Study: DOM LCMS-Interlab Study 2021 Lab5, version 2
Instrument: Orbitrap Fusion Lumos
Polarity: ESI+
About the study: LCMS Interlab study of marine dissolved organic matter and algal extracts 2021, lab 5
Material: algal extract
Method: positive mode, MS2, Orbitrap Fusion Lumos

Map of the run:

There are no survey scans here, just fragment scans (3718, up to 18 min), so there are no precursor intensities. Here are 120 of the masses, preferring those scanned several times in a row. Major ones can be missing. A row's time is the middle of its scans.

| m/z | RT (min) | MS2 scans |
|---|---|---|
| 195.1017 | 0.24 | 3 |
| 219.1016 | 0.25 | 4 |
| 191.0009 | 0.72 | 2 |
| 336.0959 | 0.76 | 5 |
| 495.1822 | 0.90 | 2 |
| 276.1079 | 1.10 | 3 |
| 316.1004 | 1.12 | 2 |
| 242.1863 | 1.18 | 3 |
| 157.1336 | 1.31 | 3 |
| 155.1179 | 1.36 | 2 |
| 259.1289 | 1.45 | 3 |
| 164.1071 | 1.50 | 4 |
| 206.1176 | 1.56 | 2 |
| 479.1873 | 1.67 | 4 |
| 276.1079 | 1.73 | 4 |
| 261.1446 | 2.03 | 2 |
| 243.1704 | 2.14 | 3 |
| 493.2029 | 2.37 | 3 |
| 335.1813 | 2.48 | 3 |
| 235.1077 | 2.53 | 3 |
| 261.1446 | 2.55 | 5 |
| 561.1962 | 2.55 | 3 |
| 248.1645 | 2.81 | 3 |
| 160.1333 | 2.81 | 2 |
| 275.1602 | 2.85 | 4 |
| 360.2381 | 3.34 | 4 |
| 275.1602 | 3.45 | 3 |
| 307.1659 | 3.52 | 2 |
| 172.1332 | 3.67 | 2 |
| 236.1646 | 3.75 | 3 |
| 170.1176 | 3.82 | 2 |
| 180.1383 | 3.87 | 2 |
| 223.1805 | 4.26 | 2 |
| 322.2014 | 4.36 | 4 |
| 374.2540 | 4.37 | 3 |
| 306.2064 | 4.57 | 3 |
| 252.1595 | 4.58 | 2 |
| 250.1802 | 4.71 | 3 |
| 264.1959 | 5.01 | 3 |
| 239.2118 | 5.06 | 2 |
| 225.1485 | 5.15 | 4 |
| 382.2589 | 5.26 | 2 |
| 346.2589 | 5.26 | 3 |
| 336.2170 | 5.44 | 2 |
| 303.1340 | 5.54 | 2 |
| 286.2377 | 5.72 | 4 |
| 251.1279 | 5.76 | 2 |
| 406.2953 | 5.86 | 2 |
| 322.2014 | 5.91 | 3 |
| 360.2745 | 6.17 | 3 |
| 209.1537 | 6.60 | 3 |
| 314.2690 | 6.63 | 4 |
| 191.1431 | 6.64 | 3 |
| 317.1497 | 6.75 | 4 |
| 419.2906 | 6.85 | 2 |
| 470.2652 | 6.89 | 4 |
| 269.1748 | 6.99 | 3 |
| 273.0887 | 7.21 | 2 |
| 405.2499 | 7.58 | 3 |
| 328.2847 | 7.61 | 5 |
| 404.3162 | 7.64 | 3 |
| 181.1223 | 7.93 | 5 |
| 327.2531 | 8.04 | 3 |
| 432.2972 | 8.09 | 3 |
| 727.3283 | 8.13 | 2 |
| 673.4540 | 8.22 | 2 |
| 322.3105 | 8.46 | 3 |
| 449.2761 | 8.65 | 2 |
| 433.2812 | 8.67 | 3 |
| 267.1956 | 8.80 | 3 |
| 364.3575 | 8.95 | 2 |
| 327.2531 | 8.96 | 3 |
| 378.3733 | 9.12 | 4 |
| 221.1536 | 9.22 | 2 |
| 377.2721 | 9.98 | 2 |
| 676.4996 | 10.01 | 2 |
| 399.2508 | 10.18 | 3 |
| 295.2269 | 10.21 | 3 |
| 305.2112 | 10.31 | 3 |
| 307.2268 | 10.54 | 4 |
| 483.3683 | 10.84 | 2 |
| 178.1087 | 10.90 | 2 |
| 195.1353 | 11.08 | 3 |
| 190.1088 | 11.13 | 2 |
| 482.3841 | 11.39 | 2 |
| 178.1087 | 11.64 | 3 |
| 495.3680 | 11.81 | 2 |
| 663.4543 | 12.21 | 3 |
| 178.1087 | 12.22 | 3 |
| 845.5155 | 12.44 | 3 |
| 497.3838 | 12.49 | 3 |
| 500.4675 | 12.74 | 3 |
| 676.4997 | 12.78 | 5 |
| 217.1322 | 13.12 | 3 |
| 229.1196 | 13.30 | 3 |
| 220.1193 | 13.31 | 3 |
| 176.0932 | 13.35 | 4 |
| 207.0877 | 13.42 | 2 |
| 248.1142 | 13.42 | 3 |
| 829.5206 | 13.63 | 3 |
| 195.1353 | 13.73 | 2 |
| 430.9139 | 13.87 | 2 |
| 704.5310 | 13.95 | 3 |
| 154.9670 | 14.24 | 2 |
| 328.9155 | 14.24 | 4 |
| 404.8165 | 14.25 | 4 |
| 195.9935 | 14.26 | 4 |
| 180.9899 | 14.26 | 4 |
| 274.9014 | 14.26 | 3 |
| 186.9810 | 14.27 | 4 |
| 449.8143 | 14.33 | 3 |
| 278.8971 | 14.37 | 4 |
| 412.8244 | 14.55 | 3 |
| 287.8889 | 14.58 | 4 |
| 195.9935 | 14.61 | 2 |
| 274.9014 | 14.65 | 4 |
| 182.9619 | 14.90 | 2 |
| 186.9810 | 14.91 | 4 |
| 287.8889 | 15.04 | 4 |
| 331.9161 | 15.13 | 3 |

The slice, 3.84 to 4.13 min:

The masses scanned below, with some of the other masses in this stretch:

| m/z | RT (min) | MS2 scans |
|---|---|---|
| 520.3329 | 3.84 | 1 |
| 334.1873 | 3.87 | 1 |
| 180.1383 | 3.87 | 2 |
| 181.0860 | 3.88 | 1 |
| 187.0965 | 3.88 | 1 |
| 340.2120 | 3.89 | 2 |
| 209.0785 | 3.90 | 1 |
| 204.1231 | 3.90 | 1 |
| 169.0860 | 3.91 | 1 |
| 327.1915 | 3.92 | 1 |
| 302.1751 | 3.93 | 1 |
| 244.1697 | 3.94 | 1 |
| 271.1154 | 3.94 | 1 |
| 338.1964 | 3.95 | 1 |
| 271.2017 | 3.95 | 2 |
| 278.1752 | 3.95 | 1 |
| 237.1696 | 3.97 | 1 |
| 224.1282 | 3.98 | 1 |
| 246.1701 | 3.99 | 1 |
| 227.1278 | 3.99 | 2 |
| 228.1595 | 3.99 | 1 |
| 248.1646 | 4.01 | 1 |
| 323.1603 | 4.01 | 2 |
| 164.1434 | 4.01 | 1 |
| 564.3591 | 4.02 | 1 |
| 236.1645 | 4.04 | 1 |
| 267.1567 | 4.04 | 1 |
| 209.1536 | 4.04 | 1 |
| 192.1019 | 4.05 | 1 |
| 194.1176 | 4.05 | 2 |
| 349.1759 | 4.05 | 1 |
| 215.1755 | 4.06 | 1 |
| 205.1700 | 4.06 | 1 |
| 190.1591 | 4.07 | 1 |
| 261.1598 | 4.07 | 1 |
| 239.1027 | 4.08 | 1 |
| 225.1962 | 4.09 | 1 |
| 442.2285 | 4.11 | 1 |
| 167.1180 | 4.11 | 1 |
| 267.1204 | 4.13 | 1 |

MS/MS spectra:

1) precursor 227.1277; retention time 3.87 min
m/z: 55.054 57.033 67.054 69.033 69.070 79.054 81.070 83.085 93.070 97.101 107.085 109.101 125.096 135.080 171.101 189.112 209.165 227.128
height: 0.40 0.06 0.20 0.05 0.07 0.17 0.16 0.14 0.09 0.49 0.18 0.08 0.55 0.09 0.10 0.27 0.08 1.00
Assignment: Ion formula C12H19O4+; adduct and structure open.
Annotated peaks:
55.054 = C4H7+
57.033 = C3H5O+
67.054 = C5H7+
69.033 = C4H5O+
69.070 = C5H9+
79.054 = C6H7+
81.070 = C6H9+
83.085 = C6H11+
93.070 = C7H9+
97.101 = C7H13+
107.085 = C8H11+
109.101 = C8H13+
125.096 = C8H13O+
135.080 = C9H11O+ (C3H8O3 lost)
171.101 = C9H15O3+ (C3H4O lost)
189.112 = C9H17O4+ (C3H2 lost)
227.128 = precursor

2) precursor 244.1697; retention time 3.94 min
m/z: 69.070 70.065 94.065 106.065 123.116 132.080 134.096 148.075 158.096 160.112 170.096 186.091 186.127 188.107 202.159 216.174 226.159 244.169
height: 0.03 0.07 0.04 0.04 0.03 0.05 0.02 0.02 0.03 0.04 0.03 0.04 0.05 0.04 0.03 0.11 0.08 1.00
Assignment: Ion formula C16H22NO+; adduct and structure open.
Annotated peaks:
69.070 = C5H9+
70.065 = C4H8N+
94.065 = C6H8N+
106.065 = C7H8N+
123.116 = C9H15+
132.080 = C9H10N+
134.096 = C9H12N+
148.075 = C9H10NO+ (C7H12 lost)
158.096 = C11H12N+ (C5H10O lost)
160.112 = C11H14N+ (C5H8O lost)
170.096 = C12H12N+ (C4H10O lost)
186.091 = C12H12NO+ (C4H10 lost)
186.127 = C13H16N+ (C3H6O lost)
188.107 = C12H14NO+ (C4H8 lost)
202.159 = C14H20N+ (C2H2O lost)
216.174 = C15H22N+ (CO lost)
226.159 = C16H20N+ (H2O lost)
244.169 = precursor

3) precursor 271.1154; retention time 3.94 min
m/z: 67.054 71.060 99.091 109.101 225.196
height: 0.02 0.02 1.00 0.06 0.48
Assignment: Fragments with one fitting formula: 109.101 C8H13+, 99.091 C5H11N2+. No formula scored well. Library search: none.

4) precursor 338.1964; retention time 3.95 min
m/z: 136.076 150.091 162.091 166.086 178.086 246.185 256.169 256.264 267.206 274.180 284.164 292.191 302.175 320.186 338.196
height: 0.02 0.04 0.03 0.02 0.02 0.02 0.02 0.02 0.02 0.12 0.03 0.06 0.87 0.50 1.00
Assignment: Ion C18H28NO5+, likely [M+H]+ of C18H27NO5; structure open.
Annotated peaks:
150.091 = C9H12NO+
274.180 = C17H24NO2+ (CH2O2 + H2O lost)
292.191 = C17H26NO3+ (CH2O2 lost)
302.175 = C18H24NO3+ (2 H2O lost)
320.186 = C18H26NO4+ (H2O lost)
338.196 = precursor

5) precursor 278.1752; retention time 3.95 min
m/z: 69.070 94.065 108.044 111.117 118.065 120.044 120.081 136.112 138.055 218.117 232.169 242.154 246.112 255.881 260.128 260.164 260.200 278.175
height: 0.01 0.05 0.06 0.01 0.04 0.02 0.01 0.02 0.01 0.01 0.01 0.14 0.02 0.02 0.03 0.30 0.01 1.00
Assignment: Ion formula C16H24NO3+; adduct and structure open.
Annotated peaks:
69.070 = C5H9+
94.065 = C6H8N+
108.044 = C6H6NO+
111.117 = C8H15+
118.065 = C8H8N+
120.044 = C7H6NO+
120.081 = C8H10N+
136.112 = C9H14N+
138.055 = C7H8NO2+
218.117 = C13H16NO2+ (C3H8O lost)
232.169 = C15H22NO+ (CH2O2 lost)
242.154 = C16H20NO+ (2 H2O lost)
260.164 = C16H22NO2+ (H2O lost)
278.175 = precursor

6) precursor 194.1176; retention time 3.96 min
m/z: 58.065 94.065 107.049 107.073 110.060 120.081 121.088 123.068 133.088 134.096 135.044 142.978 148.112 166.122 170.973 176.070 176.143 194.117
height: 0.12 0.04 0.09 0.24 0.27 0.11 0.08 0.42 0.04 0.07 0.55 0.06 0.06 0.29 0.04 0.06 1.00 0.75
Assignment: Ion C11H16NO2+, likely [M+H]+ of C11H15NO2; structure open.
Annotated peaks:
58.065 = C3H8N+
94.065 = C6H8N+
107.049 = C7H7O+ (C4H9NO lost)
107.073 = C7H9N+•
110.060 = C6H8NO+ (C5H8O lost)
120.081 = C8H10N+ (C3H6O2 lost)
123.068 = C7H9NO+•
134.096 = C9H12N+ (C2H4O2 lost)
135.044 = C8H7O2+ (C3H9N lost)
148.112 = C10H14N+ (CH2O2 lost)
166.122 = C10H16NO+ (CO lost)
194.117 = precursor

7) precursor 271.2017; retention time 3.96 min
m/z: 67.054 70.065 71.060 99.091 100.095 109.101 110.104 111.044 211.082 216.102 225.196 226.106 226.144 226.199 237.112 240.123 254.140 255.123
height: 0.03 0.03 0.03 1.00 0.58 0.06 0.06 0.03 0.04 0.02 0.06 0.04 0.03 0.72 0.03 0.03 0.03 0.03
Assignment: Ion formula probably C14H27N2O3+. Much of the strong signal is not assigned to this ion.

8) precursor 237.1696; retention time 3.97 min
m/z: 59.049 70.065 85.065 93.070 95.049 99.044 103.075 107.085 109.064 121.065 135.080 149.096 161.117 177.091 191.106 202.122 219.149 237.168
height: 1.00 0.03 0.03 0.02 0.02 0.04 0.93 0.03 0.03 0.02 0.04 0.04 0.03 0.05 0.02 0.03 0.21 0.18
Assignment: Ion C11H25O5+, likely [M+H]+ of C11H24O5; structure open. Likely class: Organooxygen compounds.
Annotated peaks:
59.049 = C3H7O+
103.075 = C5H11O2+
149.096 = C10H13O+
237.168 = precursor

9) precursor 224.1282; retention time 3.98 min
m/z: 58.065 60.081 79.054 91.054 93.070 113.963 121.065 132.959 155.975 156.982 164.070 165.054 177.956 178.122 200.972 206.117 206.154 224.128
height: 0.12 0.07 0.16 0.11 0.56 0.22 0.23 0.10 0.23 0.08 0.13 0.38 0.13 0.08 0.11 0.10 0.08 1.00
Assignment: Ion formula probably C12H18NO3+.
Annotated peaks:
58.065 = C3H8N+
60.081 = C3H10N+
79.054 = C6H7+
91.054 = C7H7+
93.070 = C7H9+
121.065 = C8H9O+
164.070 = C9H10NO2+ (C3H8O lost)
165.054 = C9H9O3+ (C3H9N lost)
178.122 = C11H16NO+ (CH2O2 lost)
206.117 = C12H16NO2+ (H2O lost)
224.128 = precursor

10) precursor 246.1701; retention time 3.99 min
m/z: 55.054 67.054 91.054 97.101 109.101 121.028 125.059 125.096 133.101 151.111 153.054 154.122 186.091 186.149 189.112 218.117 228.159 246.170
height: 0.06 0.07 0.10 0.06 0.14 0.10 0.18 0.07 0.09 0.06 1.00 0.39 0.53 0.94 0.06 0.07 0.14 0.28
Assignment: Ion formula probably C12H24NO4+.
Annotated peaks:
55.054 = C4H7+
67.054 = C5H7+
91.054 = C7H7+
97.101 = C7H13+
109.101 = C8H13+
121.028 = C7H5O2+
125.059 = C7H9O2+
125.096 = C8H13O+
133.101 = C10H13+
151.111 = C10H15O+
154.122 = C9H16NO+ (C3H8O3 lost)
186.149 = C10H20NO2+ (C2H4O2 lost)
189.112 = C9H17O4+ (C3H7N lost)
228.159 = C12H22NO3+ (H2O lost)
246.170 = precursor

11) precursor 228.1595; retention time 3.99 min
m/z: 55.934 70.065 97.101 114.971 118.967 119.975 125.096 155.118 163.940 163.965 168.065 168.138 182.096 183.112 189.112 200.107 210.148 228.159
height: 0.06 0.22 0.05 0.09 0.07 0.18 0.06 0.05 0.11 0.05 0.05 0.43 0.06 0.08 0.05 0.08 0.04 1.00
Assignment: Ion formula probably C12H22NO3+.

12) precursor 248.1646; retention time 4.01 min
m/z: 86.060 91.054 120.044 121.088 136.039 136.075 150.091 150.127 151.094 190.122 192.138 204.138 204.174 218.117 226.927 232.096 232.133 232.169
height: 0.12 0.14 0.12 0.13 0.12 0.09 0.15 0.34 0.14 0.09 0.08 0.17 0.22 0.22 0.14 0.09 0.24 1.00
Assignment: Ion C15H22NO2+, likely [M+H]+ of C15H21NO2; structure open.
Annotated peaks:
86.060 = C4H8NO+
91.054 = C7H7+
120.044 = C7H6NO+
121.088 = C8H11N+•
136.039 = C7H6NO2+
136.075 = C8H10NO+
150.091 = C9H12NO+ (C6H10O lost)
150.127 = C10H16N+ (C5H6O2 lost)
190.122 = C12H16NO+ (C3H6O lost)
192.138 = C12H18NO+ (C3H4O lost)
204.138 = C13H18NO+ (C2H4O lost)
204.174 = C14H22N+ (CO2 lost)
218.117 = C13H16NO2+ (C2H6 lost)
232.133 = C14H18NO2+ (CH4 lost)

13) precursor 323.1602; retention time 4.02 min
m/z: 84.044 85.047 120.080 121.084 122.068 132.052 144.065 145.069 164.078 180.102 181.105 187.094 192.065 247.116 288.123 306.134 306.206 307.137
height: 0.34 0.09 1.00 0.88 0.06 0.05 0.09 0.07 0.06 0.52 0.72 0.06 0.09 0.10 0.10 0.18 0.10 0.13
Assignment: Ion C16H23N2O5+, likely [M+H]+ of C16H22N2O5; structure open. Likely class: Carboxylic acids and derivatives.
Annotated peaks:
84.044 = C4H6NO+
120.080 = C8H10N+
144.065 = C6H10NO3+
180.102 = C10H14NO2+
192.065 = C10H10NO3+
288.123 = C16H18NO4+ (H2O + NH3 lost)
306.134 = C16H20NO5+ (NH3 lost)

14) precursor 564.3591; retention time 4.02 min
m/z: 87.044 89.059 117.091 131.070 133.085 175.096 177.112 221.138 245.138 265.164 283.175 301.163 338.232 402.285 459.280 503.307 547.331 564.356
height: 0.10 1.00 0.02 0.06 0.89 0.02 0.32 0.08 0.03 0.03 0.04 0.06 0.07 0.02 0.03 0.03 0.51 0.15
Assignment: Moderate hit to dodecaethylene glycol, OCCOCCOCCOCCOCCOCCOCCOCCOCCOCCOCCOCCO; C24H50O13 as [M+NH4]+. The formula is firmer than the structure. Class: Organooxygen compounds.
Annotated peaks:
87.044 = C4H7O2+
89.059 = C4H9O2+
117.091 = C6H13O2+
131.070 = C6H11O3+
133.085 = C6H13O3+
175.096 = C8H15O4+
177.112 = C8H17O4+
221.138 = C10H21O5+
265.164 = C12H25O6+
547.331 = C24H51O13+ (NH3 lost)
564.356 = precursor

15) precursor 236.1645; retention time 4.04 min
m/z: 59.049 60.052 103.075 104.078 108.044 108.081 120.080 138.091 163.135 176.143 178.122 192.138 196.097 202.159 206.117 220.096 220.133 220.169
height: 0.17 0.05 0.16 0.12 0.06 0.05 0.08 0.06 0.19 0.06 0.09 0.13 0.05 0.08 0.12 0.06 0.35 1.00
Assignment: Ion C14H22NO2+, likely [M+H]+ of C14H21NO2; structure open.
Annotated peaks:
59.049 = C3H7O+
103.075 = C5H11O2+
108.044 = C6H6NO+
108.081 = C7H10N+
120.080 = C8H10N+
138.091 = C8H12NO+ (C6H10O lost)
163.135 = C11H17N+•
176.143 = C12H18N+ (C2H4O2 lost)
178.122 = C11H16NO+ (C3H6O lost)
192.138 = C12H18NO+ (C2H4O lost)
206.117 = C12H16NO2+ (C2H6 lost)
220.133 = C13H18NO2+ (CH4 lost)

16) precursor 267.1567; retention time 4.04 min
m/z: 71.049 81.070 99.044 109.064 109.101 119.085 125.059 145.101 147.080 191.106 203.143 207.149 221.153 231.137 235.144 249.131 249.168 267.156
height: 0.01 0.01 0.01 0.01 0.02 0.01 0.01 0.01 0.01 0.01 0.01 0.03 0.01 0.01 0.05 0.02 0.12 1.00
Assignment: Fragments with one fitting formula: 125.059 C7H9O2+, 109.101 C8H13+, 109.064 C7H9O+, 99.044 C5H7O2+, 81.070 C6H9+, 71.049 C4H7O+. No formula scored well. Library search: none.

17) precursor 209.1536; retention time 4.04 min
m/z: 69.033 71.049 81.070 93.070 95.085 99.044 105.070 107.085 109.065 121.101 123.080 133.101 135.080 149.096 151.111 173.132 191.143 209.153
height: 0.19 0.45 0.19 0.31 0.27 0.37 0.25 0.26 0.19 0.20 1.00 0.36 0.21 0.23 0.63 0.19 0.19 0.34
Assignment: Ion formula C13H21O2+; adduct and structure open.
Annotated peaks:
69.033 = C4H5O+
71.049 = C4H7O+
81.070 = C6H9+
93.070 = C7H9+
95.085 = C7H11+
99.044 = C5H7O2+
105.070 = C8H9+
107.085 = C8H11+
109.065 = C7H9O+
121.101 = C9H13+ (C4H8O2 lost)
123.080 = C8H11O+ (C5H10O lost)
133.101 = C10H13+ (C3H8O2 lost)
135.080 = C9H11O+ (C4H10O lost)
149.096 = C10H13O+ (C3H8O lost)
151.111 = C10H15O+ (C3H6O lost)
173.132 = C13H17+ (2 H2O lost)
191.143 = C13H19O+ (H2O lost)
209.153 = precursor

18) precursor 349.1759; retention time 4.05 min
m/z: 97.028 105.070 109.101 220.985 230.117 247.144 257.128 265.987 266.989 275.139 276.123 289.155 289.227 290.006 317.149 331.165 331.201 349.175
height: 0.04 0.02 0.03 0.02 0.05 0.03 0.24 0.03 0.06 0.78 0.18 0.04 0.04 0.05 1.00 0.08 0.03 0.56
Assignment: Ion formula C18H25N2O5+; adduct and structure open.
Annotated peaks:
230.117 = C14H16NO2+
257.128 = C15H17N2O2+ (C3H8O3 lost)
275.139 = C15H19N2O3+ (C3H6O2 lost)
276.123 = C15H18NO4+ (C3H7NO lost)
317.149 = C17H21N2O4+ (CH4O lost)
331.165 = C18H23N2O4+ (H2O lost)
349.175 = precursor

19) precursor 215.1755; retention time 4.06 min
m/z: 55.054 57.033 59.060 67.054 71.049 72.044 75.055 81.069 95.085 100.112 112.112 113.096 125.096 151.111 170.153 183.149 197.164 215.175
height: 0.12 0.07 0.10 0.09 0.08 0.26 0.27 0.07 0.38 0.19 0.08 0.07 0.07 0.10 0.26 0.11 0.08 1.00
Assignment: Ion formula probably C11H23N2O2+.
Annotated peaks:
55.054 = C4H7+
57.033 = C3H5O+
59.060 = C2H7N2+
67.054 = C5H7+
71.049 = C4H7O+
72.044 = C3H6NO+
75.055 = C2H7N2O+
81.069 = C6H9+
95.085 = C7H11+
100.112 = C6H14N+
112.112 = C7H14N+
113.096 = C7H13O+
125.096 = C8H13O+ (C3H10N2O lost)
151.111 = C10H15O+
170.153 = C10H20NO+ (CH3NO lost)
183.149 = C10H19N2O+ (CH4O lost)
197.164 = C11H21N2O+ (H2O lost)
215.175 = precursor

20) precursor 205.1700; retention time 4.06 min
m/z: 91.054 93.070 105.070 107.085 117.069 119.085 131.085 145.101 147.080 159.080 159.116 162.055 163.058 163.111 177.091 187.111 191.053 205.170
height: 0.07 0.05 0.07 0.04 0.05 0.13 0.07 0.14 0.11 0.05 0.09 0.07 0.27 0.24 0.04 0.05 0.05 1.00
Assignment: Ion formula probably C13H21N2+. Another ion of the same compound would help confirm this.

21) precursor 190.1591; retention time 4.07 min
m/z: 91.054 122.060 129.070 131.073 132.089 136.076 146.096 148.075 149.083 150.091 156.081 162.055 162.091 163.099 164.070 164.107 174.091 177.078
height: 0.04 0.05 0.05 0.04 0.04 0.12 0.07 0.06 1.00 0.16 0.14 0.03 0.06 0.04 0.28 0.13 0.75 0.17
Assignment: Fragments with one fitting formula: 146.096 C10H12N+. No formula scored well. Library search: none.

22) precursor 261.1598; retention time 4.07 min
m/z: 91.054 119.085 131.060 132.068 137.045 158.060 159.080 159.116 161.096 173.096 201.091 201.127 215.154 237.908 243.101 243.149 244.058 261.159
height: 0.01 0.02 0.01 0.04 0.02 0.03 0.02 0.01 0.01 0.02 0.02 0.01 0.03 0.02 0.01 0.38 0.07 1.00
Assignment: Ion C15H21N2O2+, likely [M+H]+ of C15H20N2O2; structure open.
Annotated peaks:
119.085 = C9H11+
158.060 = C10H8NO+
159.080 = C11H11O+
173.096 = C12H13O+ (C3H8N2O lost)
201.091 = C13H13O2+ (C2H8N2 lost)
215.154 = C14H19N2+ (CH2O2 lost)
243.149 = C15H19N2O+ (H2O lost)
261.159 = precursor

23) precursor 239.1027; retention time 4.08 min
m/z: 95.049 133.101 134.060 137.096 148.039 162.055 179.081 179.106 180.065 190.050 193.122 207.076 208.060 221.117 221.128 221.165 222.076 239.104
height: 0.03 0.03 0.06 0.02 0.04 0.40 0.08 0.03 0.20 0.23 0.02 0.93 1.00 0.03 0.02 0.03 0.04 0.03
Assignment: Ion formula C11H15N2O4+; adduct and structure open.
Annotated peaks:
134.060 = C8H8NO+
148.039 = C8H6NO2+ (C3H9NO2 lost)
162.055 = C9H8NO2+ (C2H7NO2 lost)
179.081 = C9H11N2O2+ (C2H4O2 lost)
180.065 = C9H10NO3+ (C2H5NO lost)
190.050 = C10H8NO3+
207.076 = C10H11N2O3+ (CH4O lost)
208.060 = C10H10NO4+ (CH5N lost)
222.076 = C11H12NO4+ (NH3 lost)
239.104 = precursor

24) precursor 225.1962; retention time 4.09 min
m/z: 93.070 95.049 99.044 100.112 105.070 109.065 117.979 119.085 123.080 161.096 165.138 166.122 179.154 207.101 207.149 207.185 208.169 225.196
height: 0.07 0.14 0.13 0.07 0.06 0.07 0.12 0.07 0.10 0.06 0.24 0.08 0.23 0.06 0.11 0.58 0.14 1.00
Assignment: Ion C13H25N2O+, likely [M+H]+ of C13H24N2O; structure open.
Annotated peaks:
93.070 = C7H9+
95.049 = C6H7O+
100.112 = C6H14N+
105.070 = C8H9+
109.065 = C7H9O+
119.085 = C9H11+
123.080 = C8H11O+
165.138 = C10H17N2+ (C3H8O lost)
166.122 = C10H16NO+ (C3H9N lost)
179.154 = C11H19N2+ (C2H6O lost)
207.185 = C13H23N2+ (H2O lost)
208.169 = C13H22NO+ (NH3 lost)
225.196 = precursor

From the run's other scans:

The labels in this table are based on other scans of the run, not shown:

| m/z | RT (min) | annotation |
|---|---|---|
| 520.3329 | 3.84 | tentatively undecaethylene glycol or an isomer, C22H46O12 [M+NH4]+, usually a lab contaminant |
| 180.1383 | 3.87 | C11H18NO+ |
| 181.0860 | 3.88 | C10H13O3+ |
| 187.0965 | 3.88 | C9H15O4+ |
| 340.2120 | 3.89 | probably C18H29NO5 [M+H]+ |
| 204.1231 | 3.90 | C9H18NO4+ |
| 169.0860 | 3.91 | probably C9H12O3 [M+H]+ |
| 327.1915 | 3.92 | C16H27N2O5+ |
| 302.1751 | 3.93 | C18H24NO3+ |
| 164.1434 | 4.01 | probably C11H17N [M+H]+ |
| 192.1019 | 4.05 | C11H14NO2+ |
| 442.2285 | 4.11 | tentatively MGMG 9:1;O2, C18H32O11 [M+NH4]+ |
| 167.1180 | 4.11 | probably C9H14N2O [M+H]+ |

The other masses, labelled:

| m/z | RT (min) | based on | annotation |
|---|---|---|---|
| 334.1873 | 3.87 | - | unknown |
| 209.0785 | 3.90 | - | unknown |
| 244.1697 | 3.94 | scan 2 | C16H22NO+ |
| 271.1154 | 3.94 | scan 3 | unknown |
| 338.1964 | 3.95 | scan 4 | probably C18H27NO5 [M+H]+ |
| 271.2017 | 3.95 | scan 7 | tentatively C14H27N2O3+ (the spectrum may be mixed) |
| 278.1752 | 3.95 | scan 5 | C16H24NO3+ |
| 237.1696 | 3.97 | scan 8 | probably C11H24O5 [M+H]+ |
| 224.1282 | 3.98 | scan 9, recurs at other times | tentatively C12H18NO3+ (perhaps background, or a peak's tail) |
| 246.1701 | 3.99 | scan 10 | tentatively C12H24NO4+ |
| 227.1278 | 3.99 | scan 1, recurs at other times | C12H19O4+ (perhaps background, or a peak's tail) |
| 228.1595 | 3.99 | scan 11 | tentatively C12H22NO3+ |
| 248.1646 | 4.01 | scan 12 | probably C15H21NO2 [M+H]+ |
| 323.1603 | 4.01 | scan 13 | probably C16H22N2O5 [M+H]+ |
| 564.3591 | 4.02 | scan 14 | tentatively dodecaethylene glycol or an isomer, C24H50O13 [M+NH4]+, usually a lab contaminant |
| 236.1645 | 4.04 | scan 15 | probably C14H21NO2 [M+H]+ |
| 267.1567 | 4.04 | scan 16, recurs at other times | unknown (perhaps background, or a peak's tail) |
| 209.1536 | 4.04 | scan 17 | C13H21O2+ |
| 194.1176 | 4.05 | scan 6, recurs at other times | probably C11H15NO2 [M+H]+ (perhaps background, or a peak's tail) |
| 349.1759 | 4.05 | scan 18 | C18H25N2O5+ |
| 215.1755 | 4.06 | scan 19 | tentatively C11H23N2O2+ |
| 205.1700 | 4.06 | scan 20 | tentatively C13H21N2+ |
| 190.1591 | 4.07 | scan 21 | unknown |
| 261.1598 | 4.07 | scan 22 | probably C15H20N2O2 [M+H]+ |
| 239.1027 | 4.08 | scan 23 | C11H15N2O4+ |
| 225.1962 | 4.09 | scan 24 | probably C13H24N2O [M+H]+ |
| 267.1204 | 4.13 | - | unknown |